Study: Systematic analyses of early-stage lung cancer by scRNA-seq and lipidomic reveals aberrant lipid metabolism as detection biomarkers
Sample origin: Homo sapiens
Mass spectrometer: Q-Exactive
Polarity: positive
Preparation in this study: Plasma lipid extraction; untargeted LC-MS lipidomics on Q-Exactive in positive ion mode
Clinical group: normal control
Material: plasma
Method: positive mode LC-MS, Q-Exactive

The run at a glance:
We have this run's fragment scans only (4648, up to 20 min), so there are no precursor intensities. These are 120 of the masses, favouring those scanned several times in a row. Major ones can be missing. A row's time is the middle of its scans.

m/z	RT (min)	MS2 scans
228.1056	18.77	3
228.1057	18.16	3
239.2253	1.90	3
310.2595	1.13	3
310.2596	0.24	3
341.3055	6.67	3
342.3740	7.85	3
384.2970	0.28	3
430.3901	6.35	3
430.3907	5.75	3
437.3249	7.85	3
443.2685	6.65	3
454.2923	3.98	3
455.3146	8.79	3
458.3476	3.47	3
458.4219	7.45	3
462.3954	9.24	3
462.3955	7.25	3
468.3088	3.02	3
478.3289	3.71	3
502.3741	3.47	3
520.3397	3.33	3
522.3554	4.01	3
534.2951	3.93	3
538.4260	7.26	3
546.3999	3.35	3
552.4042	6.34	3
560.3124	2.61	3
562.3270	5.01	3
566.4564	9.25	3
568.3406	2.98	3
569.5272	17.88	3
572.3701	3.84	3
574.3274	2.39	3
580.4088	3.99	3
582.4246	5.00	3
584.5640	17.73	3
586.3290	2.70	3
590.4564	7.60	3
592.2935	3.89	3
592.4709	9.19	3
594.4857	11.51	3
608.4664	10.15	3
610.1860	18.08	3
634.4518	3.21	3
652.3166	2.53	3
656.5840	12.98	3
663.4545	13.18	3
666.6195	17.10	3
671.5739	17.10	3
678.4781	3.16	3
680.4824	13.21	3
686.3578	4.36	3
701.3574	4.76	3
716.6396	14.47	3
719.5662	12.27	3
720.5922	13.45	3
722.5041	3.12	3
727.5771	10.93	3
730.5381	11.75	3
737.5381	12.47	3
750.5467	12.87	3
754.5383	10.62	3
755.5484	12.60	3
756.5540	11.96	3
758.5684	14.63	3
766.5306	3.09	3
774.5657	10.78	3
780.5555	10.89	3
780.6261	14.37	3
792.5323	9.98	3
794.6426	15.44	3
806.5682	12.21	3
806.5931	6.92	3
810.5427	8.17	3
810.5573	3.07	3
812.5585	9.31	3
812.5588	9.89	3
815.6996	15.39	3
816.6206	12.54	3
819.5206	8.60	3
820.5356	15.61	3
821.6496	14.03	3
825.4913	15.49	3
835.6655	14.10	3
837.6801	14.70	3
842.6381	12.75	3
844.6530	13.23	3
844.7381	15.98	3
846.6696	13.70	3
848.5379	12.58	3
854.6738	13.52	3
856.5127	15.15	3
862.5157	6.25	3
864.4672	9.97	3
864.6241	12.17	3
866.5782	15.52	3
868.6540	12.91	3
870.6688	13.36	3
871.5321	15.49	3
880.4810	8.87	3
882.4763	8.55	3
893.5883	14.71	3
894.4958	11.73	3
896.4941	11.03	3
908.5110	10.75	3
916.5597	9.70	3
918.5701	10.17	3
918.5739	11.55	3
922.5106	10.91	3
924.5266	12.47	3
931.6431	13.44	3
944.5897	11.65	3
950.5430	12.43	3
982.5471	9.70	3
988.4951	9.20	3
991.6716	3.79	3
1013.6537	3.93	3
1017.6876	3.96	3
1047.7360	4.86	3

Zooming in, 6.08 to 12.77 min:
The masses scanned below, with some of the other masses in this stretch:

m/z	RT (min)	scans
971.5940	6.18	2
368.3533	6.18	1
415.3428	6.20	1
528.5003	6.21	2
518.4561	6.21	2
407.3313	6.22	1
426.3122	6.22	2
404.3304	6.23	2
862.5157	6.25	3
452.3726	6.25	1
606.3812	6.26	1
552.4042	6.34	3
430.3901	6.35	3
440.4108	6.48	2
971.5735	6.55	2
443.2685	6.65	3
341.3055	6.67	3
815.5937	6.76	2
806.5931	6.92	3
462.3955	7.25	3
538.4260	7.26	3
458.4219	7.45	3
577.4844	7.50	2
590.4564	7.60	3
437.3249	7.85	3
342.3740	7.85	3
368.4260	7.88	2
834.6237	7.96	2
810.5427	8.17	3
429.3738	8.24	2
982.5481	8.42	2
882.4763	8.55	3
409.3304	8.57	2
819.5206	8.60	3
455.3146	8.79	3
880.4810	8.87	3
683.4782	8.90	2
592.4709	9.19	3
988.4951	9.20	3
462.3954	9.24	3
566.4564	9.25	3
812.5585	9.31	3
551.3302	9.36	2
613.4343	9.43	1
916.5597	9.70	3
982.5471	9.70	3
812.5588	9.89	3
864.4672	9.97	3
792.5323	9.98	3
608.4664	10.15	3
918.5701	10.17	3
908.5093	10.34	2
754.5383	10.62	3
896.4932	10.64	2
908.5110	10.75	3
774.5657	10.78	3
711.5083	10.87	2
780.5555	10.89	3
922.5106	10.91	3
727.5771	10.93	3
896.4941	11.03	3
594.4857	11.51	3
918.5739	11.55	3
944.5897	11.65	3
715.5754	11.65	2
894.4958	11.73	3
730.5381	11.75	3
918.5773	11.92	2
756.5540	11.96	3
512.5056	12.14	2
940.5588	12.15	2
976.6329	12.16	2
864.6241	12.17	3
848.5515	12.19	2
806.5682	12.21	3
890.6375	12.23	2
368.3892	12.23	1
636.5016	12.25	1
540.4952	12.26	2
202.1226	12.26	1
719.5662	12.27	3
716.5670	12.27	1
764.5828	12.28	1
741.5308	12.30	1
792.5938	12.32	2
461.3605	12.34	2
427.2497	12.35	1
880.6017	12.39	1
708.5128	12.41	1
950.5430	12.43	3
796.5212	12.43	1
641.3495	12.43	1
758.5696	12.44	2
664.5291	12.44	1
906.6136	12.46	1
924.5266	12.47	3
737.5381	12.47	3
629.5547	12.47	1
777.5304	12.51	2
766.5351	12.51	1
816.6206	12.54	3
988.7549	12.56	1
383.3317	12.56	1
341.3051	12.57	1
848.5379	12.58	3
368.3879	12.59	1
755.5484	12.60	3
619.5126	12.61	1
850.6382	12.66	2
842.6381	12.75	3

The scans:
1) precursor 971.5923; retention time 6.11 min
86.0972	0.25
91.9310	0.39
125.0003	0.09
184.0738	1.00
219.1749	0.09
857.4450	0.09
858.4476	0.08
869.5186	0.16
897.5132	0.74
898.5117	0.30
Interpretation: Small ions: 86.0972 C5H12N+.

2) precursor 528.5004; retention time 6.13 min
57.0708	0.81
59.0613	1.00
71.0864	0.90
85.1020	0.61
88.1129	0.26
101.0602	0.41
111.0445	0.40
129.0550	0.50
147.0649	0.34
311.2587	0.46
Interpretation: Composition C32H66NO4+; not identified further. Confidence 0.95. Likely class: Fatty Acyls.
Annotated peaks:
  m/z 57.0708 C4H9+
  m/z 71.0864 C5H11+
  m/z 85.1020 C6H13+
  m/z 101.0602 C5H9O2+
  m/z 111.0445 C6H7O2+
  m/z 129.0550 C6H9O3+
  m/z 147.0649 C6H11O4+

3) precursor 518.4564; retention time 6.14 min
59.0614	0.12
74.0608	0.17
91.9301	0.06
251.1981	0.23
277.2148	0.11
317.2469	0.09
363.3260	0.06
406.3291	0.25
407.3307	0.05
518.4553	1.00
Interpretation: Small ions: 74.0608 C3H8NO+, 59.0614 C2H7N2+.

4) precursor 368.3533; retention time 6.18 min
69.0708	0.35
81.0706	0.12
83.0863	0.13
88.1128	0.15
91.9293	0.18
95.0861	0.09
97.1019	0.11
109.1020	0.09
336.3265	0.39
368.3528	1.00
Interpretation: Ion C23H46NO2+, likely [M+H]+ of C23H45NO2; structure open. This scan alone may not settle the call. Confidence 0.87.
Annotated peaks:
  m/z 69.0708 C5H9+
  m/z 81.0706 C6H9+
  m/z 83.0863 C6H11+
  m/z 88.1128 C5H14N+
  m/z 95.0861 C7H11+
  m/z 97.1019 C7H13+
  m/z 109.1020 C8H13+
  m/z 336.3265 C22H42NO+ (CH4O lost)
  m/z 368.3528 C23H46NO2+ (precursor)

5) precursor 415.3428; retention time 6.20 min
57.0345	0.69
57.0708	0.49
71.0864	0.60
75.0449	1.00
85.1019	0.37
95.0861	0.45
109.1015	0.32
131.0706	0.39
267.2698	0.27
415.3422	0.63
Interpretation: Ion C24H47O5+, likely [M+H]+ of C24H46O5; structure open. Confidence 0.81. Likely class: Glycerolipids.
Possible structures for C24H48O6 [M+H-H2O]+ (probability):
  3-(2,3-Dihydroxypropoxy)-2-hydroxypropyl stearate, CCCCCCCCCCCCCCCCCC(=O)OCC(O)COCC(O)CO, p=0.11
  [2-(2,3-dihydroxypropoxy)-3-hydroxypropyl] octadecanoate, CCCCCCCCCCCCCCCCCC(=O)OCC(CO)OCC(O)CO, p=0.03
  other, p=0.86
Annotated peaks:
  m/z 57.0345 C3H5O+
  m/z 57.0708 C4H9+
  m/z 71.0864 C5H11+
  m/z 75.0449 C3H7O2+
  m/z 85.1019 C6H13+
  m/z 95.0861 C7H11+
  m/z 109.1015 C8H13+
  m/z 131.0706 C6H11O3+
  m/z 267.2698 C18H35O+
  m/z 415.3422 C24H47O5+ (precursor)

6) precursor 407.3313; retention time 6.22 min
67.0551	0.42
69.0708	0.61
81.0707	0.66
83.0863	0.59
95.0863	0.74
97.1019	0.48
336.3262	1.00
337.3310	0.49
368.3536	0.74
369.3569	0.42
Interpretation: Small ions: 97.1019 C7H13+, 95.0863 C7H11+, 83.0863 C6H11+, 81.0707 C6H9+, 69.0708 C5H9+, 67.0551 C5H7+.

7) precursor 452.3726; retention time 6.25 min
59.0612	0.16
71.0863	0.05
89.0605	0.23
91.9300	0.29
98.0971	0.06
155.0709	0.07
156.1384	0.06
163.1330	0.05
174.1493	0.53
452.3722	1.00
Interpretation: Ion C25H51NNaO4+, likely [M+Na]+ of C25H51NO4; structure open. Confidence 0.88. Likely class: Fatty Acyls. This ion alone may not settle the call.
Annotated peaks:
  m/z 71.0863 C5H11+
  m/z 98.0971 C6H12N+
  m/z 155.0709 C8H11O3+
  m/z 156.1384 C9H18NO+
  m/z 163.1330 C8H19O3+
  m/z 174.1493 C9H20NO2+
  m/z 452.3722 C25H51NNaO4+ (precursor)

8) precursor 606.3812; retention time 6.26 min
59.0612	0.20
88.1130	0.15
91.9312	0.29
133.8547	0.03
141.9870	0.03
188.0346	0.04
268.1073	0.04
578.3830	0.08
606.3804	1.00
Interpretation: Small ions: 88.1130 C5H14N+, 59.0612 C2H7N2+.

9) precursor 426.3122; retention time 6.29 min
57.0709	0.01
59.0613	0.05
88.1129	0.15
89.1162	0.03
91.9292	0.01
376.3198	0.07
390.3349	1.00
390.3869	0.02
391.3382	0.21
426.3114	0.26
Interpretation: Small ions: 88.1129 C5H14N+, 59.0613 C2H7N2+.

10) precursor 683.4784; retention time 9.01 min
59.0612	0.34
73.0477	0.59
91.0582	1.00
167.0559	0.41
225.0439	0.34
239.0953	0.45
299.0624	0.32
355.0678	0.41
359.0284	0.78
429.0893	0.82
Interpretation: Small ions: 59.0612 C2H7N2+.

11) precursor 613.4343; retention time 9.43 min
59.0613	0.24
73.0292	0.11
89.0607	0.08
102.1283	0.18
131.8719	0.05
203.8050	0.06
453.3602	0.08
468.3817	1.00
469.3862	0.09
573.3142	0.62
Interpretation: Small ions: 102.1283 C6H16N+, 89.0607 C4H9O2+, 73.0292 C3H5O2+, 59.0613 C2H7N2+.

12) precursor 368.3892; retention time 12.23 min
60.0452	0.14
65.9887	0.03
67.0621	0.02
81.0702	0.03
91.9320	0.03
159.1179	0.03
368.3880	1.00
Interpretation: Best ion formula, uncertain: C24H50NO+. This scan alone may not settle the call. Confidence 0.69.
Possible structures for C24H49NO [M+H]+ (probability):
  N-docosylacetamide, CCCCCCCCCCCCCCCCCCCCCCNC(C)=O, p=0.31
  other, p=0.69
Annotated peaks:
  m/z 60.0452 C2H6NO+
  m/z 81.0702 C6H9+
  m/z 368.3880 C24H50NO+ (precursor)

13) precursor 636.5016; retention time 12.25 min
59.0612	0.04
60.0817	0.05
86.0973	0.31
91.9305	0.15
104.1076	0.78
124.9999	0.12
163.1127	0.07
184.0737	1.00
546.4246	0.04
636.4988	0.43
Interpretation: A weak lead: LPC 26:0, C34H70NO7P, [M+H]+. Confidence 0.57.
Annotated peaks:
  m/z 60.0817 C3H10N+
  m/z 86.0973 C5H12N+
  m/z 104.1076 C5H14NO+
  m/z 124.9999 C2H6O4P+
  m/z 163.1127 C11H15O+
  m/z 184.0737 C5H15NO4P+
  m/z 636.4988 C34H71NO7P+ (precursor)

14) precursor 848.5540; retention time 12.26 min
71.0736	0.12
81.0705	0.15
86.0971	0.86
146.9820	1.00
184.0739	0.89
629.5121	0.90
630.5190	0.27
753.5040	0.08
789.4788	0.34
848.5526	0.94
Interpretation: Small ions: 86.0971 C5H12N+, 81.0705 C6H9+.

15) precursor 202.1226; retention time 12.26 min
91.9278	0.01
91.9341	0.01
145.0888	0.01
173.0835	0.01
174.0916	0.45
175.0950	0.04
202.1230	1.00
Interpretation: Tentatively 6-ethoxy-2,4-dimethylquinoline, CCOc1ccc2nc(C)cc(C)c2c1 (C13H15NO, [M+H]+). Confidence 0.66.
Possible structures for C13H15NO [M+H]+ (probability):
  6-ethoxy-2,4-dimethylquinoline, CCOc1ccc2nc(C)cc(C)c2c1, p=0.66
  other, p=0.34
Annotated peaks:
  m/z 174.0916 C11H12NO+ (C2H4 lost)
  m/z 202.1230 C13H16NO+ (precursor)

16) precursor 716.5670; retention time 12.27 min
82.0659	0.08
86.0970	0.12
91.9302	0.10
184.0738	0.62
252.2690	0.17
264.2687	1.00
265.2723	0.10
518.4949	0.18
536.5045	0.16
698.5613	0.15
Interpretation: Losses from the precursor: H2O to 698.5613, C6H12O6 to 536.5045. Small ions: 86.0970 C5H12N+, 82.0659 C5H8N+.

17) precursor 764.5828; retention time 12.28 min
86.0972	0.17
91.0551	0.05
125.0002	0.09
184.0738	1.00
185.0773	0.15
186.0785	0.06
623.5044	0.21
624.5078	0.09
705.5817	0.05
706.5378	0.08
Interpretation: A weak lead: PC 33:0;O, C41H82NO9P, [M+H]+. Confidence 0.78.
Annotated peaks:
  m/z 86.0972 C5H12N+
  m/z 91.0551 C7H7+
  m/z 125.0002 C2H6O4P+
  m/z 184.0738 C5H15NO4P+
  m/z 623.5044 C34H72O7P+
  m/z 705.5817 C40H82O7P+ (CHNO2 lost)
  m/z 706.5378 C38H77NO8P+ (C3H6O lost)

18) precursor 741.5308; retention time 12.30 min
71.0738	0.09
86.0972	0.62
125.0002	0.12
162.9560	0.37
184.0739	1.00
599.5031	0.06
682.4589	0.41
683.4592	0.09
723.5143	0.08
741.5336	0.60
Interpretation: Losses from the precursor: C3H9N to 682.4589. Small ions: 86.0972 C5H12N+.

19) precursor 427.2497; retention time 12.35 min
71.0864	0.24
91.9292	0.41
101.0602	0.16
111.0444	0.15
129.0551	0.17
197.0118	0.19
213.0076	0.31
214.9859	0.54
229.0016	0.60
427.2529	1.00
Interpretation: Small ions: 71.0864 C5H11+.

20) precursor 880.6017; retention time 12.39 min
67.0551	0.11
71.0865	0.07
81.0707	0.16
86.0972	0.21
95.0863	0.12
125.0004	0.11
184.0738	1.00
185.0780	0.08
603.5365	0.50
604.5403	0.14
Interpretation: Tentatively PC(DiMe(11,5)/MonoMe(9,5)), CCCCCc1cc(C)c(CCCCCCCCC(=O)OC(COC(=O)CCCCCCCCCCc2oc(CCCCC)c(C)c2C)COP(=O)(O)OCC[N+](C)(C)C)o1 or a related isomer (C49H87NO10P, [M]+). Confidence 0.51.
Annotated peaks:
  m/z 67.0551 C5H7+
  m/z 71.0865 C5H11+
  m/z 81.0707 C6H9+
  m/z 86.0972 C5H12N+
  m/z 95.0863 C7H11+
  m/z 125.0004 C2H6O4P+
  m/z 184.0738 C5H15NO4P+
  m/z 603.5365 C39H71O4+

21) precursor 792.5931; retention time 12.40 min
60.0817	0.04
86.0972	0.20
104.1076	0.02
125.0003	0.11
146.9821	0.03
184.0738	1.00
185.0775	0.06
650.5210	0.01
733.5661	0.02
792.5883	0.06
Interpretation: Likely the lipid PC O-38:6 (C46H82NO7P, [M+H]+). Confidence 0.89.
Annotated peaks:
  m/z 86.0972 C5H12N+
  m/z 125.0003 C2H6O4P+
  m/z 184.0738 C5H15NO4P+
  m/z 792.5883 C46H83NO7P+ (precursor)

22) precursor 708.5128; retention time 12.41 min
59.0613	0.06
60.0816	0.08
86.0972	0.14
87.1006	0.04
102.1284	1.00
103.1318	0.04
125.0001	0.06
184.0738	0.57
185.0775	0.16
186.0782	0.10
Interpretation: Small ions: 102.1284 C6H16N+, 86.0972 C5H12N+, 60.0816 C3H10N+, 59.0613 C2H7N2+.

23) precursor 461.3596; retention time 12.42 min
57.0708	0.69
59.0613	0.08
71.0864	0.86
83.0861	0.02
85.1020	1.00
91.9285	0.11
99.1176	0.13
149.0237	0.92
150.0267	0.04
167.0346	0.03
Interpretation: Tentatively CC(C)CCCCCCCCOC(=O)c1ccccc1C(=O)OCCCCCCCC(C)C or a related isomer (C29H48O4, [M+H]+). Confidence 0.51. Likely class: Benzene and substituted derivatives.
Possible structures for C29H48O4 [M+H]+ (probability):
  CC(C)CCCCCCCCOC(=O)c1ccccc1C(=O)OCCCCCCCC(C)C, p=0.11
  1-O-decyl 2-O-undecyl benzene-1,2-dicarboxylate, CCCCCCCCCCCOC(=O)c1ccccc1C(=O)OCCCCCCCCCC, p=0.08
  CC(C)CCCCCCCCCCOC(=O)c1ccccc1C(=O)OCCCCCC(C)C, p=0.05
  1-O-decyl 2-O-(9-methyldecyl) benzene-1,2-dicarboxylate, CCCCCCCCCCOC(=O)c1ccccc1C(=O)OCCCCCCCCC(C)C, p=0.04
  2-O-(8-methylnonyl) 1-O-undecyl benzene-1,2-dicarboxylate, CCCCCCCCCCCOC(=O)c1ccccc1C(=O)OCCCCCCCC(C)C, p=0.03
  other, p=0.69
Annotated peaks:
  m/z 57.0708 C4H9+
  m/z 71.0864 C5H11+
  m/z 85.1020 C6H13+
  m/z 99.1176 C7H15+
  m/z 149.0237 C8H5O3+

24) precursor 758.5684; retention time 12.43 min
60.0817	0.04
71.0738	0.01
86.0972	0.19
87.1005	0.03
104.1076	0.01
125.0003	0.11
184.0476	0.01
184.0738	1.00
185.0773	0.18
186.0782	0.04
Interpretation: Level 3: PC 34:2 | C42H80NO8P | [M+H]+.
Annotated peaks:
  m/z 60.0817 C3H10N+
  m/z 86.0972 C5H12N+
  m/z 125.0003 C2H6O4P+
  m/z 184.0738 C5H15NO4P+

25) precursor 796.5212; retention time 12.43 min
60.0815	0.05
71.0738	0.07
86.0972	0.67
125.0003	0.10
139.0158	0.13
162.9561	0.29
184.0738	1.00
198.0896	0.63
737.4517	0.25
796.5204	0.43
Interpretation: Elutes with scan 24, and together they fit one molecule, C42H80NO8P, as [M+H]+ there and [M+K]+ here. So this ion is probably C42H80KNO8P+.
Annotated peaks:
  m/z 60.0815 C3H10N+
  m/z 86.0972 C5H12N+
  m/z 162.9561 C2H5KO4P+
  m/z 737.4517 C39H71KO8P+ (C3H9N lost)
  m/z 796.5204 C42H80KNO8P+ (precursor)

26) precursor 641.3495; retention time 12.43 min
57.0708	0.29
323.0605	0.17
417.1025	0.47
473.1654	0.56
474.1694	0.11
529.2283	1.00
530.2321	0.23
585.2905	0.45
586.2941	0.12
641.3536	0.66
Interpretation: Losses from the precursor: C4H8 to 585.2905. Small ions: 57.0708 C4H9+.

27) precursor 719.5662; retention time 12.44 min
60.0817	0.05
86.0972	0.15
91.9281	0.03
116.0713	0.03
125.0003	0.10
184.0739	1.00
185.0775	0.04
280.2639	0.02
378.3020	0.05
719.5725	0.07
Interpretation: Ion C39H80N2O7P+, likely [M+H]+ of C39H79N2O7P; structure open. Confidence 0.85.
Annotated peaks:
  m/z 60.0817 C3H10N+
  m/z 86.0972 C5H12N+
  m/z 125.0003 C2H6O4P+
  m/z 184.0739 C5H15NO4P+
  m/z 378.3020 C23H40NO3+
  m/z 719.5725 C39H80N2O7P+ (precursor)

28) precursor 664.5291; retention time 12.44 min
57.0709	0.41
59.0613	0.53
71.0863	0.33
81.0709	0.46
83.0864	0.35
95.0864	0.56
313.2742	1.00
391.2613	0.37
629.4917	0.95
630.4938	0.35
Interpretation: Losses from the precursor: H2O + NH3 to 629.4917. Small ions: 95.0864 C7H11+, 83.0864 C6H11+, 81.0709 C6H9+, 71.0863 C5H11+, 59.0613 C2H7N2+, 57.0709 C4H9+.

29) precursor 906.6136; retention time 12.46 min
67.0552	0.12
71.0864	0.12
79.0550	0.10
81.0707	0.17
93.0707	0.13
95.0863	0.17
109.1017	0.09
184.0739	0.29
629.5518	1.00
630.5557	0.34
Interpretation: Best ion formula, uncertain: C47H89NO13P+. Confidence 0.89. Likely class: Glycerophospholipids. This scan alone may not settle the call.
Annotated peaks:
  m/z 67.0552 C5H7+
  m/z 71.0864 C5H11+
  m/z 79.0550 C6H7+
  m/z 81.0707 C6H9+
  m/z 93.0707 C7H9+
  m/z 95.0863 C7H11+
  m/z 109.1017 C8H13+
  m/z 184.0739 C5H15NO4P+
  m/z 629.5518 C41H73O4+

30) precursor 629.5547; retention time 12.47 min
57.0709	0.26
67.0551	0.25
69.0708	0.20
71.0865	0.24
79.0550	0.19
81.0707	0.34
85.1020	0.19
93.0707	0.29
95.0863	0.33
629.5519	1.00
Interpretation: Best ion formula, uncertain: C37H74NO6+.

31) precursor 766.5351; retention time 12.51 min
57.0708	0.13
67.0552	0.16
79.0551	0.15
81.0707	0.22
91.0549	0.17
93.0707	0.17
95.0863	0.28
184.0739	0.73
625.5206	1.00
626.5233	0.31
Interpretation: Composition C43H77NO8P+; not identified further. Confidence 0.98. Likely class: Glycerophospholipids.
Annotated peaks:
  m/z 57.0708 C4H9+
  m/z 67.0552 C5H7+
  m/z 79.0551 C6H7+
  m/z 81.0707 C6H9+
  m/z 91.0549 C7H7+
  m/z 93.0707 C7H9+
  m/z 95.0863 C7H11+
  m/z 184.0739 C5H15NO4P+

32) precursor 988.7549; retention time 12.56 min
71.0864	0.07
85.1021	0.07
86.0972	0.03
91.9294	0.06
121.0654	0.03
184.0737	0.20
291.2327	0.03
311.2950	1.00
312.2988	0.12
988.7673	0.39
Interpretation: Small ions: 85.1021 C6H13+, 71.0864 C5H11+.

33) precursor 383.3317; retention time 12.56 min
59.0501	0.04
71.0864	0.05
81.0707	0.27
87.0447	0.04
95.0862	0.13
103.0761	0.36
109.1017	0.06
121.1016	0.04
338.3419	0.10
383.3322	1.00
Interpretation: Ion C27H43O+, likely [M+H]+ of C27H42O; structure open. Confidence 0.75. Likely class: Steroids and steroid derivatives. This scan alone may not settle the call.
Possible structures for C27H42O [M+H]+ (probability):
  3,5-cholestadien-7-one, CC(C)CCCC(C)C1CCC2C3C(=O)C=C4C=CCCC4(C)C3CCC12C, p=0.33
  CC(C)CCCC(C)C1CCC2C3=CC=C4CC(=O)CCC4(C)C3CCC21C, p=0.16
  CC(C)CCCC(C)C1CCC2C3=CC(=O)C4CC=CCC4(C)C3CCC21C, p=0.05
  other, p=0.46
Annotated peaks:
  m/z 59.0501 C3H7O+
  m/z 71.0864 C5H11+
  m/z 81.0707 C6H9+
  m/z 95.0862 C7H11+
  m/z 109.1017 C8H13+
  m/z 121.1016 C9H13+
  m/z 383.3322 C27H43O+ (precursor)

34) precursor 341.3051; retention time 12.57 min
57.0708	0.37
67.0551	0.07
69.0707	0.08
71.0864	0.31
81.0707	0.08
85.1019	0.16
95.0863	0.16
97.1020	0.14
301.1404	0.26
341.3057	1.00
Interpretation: Likely the lipid MG 18:0 (C21H42O4, [M+H-H2O]+). Confidence 0.89.
Annotated peaks:
  m/z 57.0708 C4H9+
  m/z 67.0551 C5H7+
  m/z 69.0707 C5H9+
  m/z 71.0864 C5H11+
  m/z 81.0707 C6H9+
  m/z 85.1019 C6H13+
  m/z 95.0863 C7H11+
  m/z 97.1020 C7H13+
  m/z 341.3057 C21H41O3+ (precursor)

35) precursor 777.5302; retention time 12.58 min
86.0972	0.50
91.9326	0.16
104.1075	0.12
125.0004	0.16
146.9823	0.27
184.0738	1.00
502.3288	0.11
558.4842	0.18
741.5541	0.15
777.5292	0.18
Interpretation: Best ion formula, uncertain: C42H76NNaO8P+. The selected precursor is its M+1 isotope peak. Confidence 0.55.

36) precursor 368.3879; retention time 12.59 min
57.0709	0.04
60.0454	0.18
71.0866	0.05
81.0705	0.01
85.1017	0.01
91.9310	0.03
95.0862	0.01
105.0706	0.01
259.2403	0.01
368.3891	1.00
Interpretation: Tentatively N-docosylacetamide, CCCCCCCCCCCCCCCCCCCCCCNC(C)=O or a related isomer (C24H49NO, [M+H]+). Confidence 0.55. Likely class: Carboxylic acids and derivatives.
Annotated peaks:
  m/z 57.0709 C4H9+
  m/z 60.0454 C2H6NO+
  m/z 71.0866 C5H11+
  m/z 81.0705 C6H9+
  m/z 85.1017 C6H13+
  m/z 368.3891 C24H50NO+ (precursor)

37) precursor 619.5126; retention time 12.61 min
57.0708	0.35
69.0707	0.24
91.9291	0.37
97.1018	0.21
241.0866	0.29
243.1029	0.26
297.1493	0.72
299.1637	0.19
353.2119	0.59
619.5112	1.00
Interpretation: Small ions: 97.1018 C7H13+, 69.0707 C5H9+, 57.0708 C4H9+.

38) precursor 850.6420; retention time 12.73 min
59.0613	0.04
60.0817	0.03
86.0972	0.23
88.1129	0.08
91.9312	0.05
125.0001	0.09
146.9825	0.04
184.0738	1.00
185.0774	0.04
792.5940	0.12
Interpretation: Small ions: 88.1129 C5H14N+, 86.0972 C5H12N+.

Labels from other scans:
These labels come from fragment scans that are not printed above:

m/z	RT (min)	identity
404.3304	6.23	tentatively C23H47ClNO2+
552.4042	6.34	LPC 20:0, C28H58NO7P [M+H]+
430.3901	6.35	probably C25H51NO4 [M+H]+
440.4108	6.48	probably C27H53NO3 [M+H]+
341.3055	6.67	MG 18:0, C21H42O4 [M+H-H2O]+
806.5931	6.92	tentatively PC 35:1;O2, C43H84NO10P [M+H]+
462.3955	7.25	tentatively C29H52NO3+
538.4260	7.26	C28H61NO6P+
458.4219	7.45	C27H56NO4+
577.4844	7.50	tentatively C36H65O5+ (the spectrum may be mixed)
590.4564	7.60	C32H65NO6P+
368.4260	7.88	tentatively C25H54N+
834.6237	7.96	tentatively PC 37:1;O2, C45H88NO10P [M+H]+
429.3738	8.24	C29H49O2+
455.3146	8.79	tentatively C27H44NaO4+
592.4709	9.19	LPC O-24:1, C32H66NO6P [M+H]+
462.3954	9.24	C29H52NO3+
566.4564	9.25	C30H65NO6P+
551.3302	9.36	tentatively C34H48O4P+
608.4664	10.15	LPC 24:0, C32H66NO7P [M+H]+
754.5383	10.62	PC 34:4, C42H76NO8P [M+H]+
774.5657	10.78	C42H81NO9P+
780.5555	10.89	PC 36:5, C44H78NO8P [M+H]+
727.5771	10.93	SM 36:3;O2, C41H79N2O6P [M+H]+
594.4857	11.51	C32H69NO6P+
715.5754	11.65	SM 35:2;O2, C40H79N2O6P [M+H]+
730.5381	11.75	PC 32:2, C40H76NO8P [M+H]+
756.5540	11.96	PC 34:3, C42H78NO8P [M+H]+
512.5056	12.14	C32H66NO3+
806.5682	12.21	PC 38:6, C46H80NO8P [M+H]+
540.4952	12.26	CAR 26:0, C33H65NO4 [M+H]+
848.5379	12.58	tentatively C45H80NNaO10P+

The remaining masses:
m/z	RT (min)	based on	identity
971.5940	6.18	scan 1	unlabelled
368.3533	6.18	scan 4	probably C23H45NO2 [M+H]+
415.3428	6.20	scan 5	probably C24H46O5 [M+H]+
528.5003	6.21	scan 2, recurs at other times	C32H66NO4+ (perhaps background, or a peak's tail)
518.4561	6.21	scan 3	unlabelled
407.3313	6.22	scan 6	unlabelled
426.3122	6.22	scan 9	unlabelled
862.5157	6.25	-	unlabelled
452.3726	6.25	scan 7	probably C25H51NO4 [M+Na]+
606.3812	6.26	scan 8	unlabelled
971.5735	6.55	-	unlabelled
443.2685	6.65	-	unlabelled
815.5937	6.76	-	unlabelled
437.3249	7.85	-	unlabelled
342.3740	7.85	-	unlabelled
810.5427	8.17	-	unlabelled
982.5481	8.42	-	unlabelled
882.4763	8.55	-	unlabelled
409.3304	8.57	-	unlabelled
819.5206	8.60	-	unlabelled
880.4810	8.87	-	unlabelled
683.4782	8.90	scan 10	unlabelled
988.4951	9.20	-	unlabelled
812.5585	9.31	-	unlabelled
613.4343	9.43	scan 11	unlabelled
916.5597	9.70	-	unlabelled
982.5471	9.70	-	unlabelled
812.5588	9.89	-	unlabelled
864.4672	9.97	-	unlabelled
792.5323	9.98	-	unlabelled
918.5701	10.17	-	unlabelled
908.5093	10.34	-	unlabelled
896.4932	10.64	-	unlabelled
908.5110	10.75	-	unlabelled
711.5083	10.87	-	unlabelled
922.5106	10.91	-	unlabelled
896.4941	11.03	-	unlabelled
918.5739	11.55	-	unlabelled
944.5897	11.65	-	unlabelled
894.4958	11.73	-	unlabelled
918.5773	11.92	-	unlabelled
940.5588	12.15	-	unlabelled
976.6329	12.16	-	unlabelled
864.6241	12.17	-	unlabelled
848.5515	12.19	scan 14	unlabelled
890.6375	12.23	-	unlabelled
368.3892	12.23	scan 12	tentatively C24H50NO+
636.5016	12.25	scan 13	tentatively LPC 26:0, C34H70NO7P [M+H]+
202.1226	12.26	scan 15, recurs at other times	tentatively 6-ethoxy-2,4-dimethylquinoline, C13H15NO [M+H]+ (perhaps background, or a peak's tail)
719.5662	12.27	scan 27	probably C39H79N2O7P [M+H]+
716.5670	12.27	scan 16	unlabelled
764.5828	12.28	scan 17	tentatively PC 33:0;O, C41H82NO9P [M+H]+
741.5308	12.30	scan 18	unlabelled
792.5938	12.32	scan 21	likely PC O-38:6, C46H82NO7P [M+H]+
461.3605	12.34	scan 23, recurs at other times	tentatively CC(C)CCCCCCCCOC(=O)c1ccccc1C(=O)OCCCCCCCC(C)C or an isomer, C29H48O4 [M+H]+, usually a lab contaminant (perhaps background, or a peak's tail)
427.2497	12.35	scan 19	unlabelled
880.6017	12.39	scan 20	tentatively PC(DiMe(11,5)/MonoMe(9,5)) or an isomer, C49H87NO10P [M]+
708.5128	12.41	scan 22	unlabelled
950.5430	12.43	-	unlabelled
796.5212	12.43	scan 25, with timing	probably [M+K]+ of the molecule that gives 758.5696 (PC 34:2)
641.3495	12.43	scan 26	unlabelled
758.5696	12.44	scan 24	PC 34:2, C42H80NO8P [M+H]+
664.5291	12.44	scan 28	unlabelled
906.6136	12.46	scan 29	tentatively C47H89NO13P+
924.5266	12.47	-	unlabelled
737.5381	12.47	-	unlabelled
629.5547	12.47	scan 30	perhaps an isotope peak of C37H74NO6+
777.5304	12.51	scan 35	perhaps an isotope peak of C42H76NNaO8P+
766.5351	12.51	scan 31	C43H77NO8P+
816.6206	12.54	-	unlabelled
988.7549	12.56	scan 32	unlabelled
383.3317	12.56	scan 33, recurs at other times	probably C27H42O [M+H]+ (perhaps background, or a peak's tail)
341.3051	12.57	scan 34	likely MG 18:0, C21H42O4 [M+H-H2O]+
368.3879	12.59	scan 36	tentatively N-docosylacetamide or an isomer, C24H49NO [M+H]+
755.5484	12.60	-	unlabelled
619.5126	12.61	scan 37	unlabelled
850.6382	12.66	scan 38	unlabelled
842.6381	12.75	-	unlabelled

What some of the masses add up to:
- At 12.44 min, 2 masses probably come from one molecule, PC 34:2 (C42H80NO8P): 758.5696 [M+H]+ and 796.5212 [M+K]+.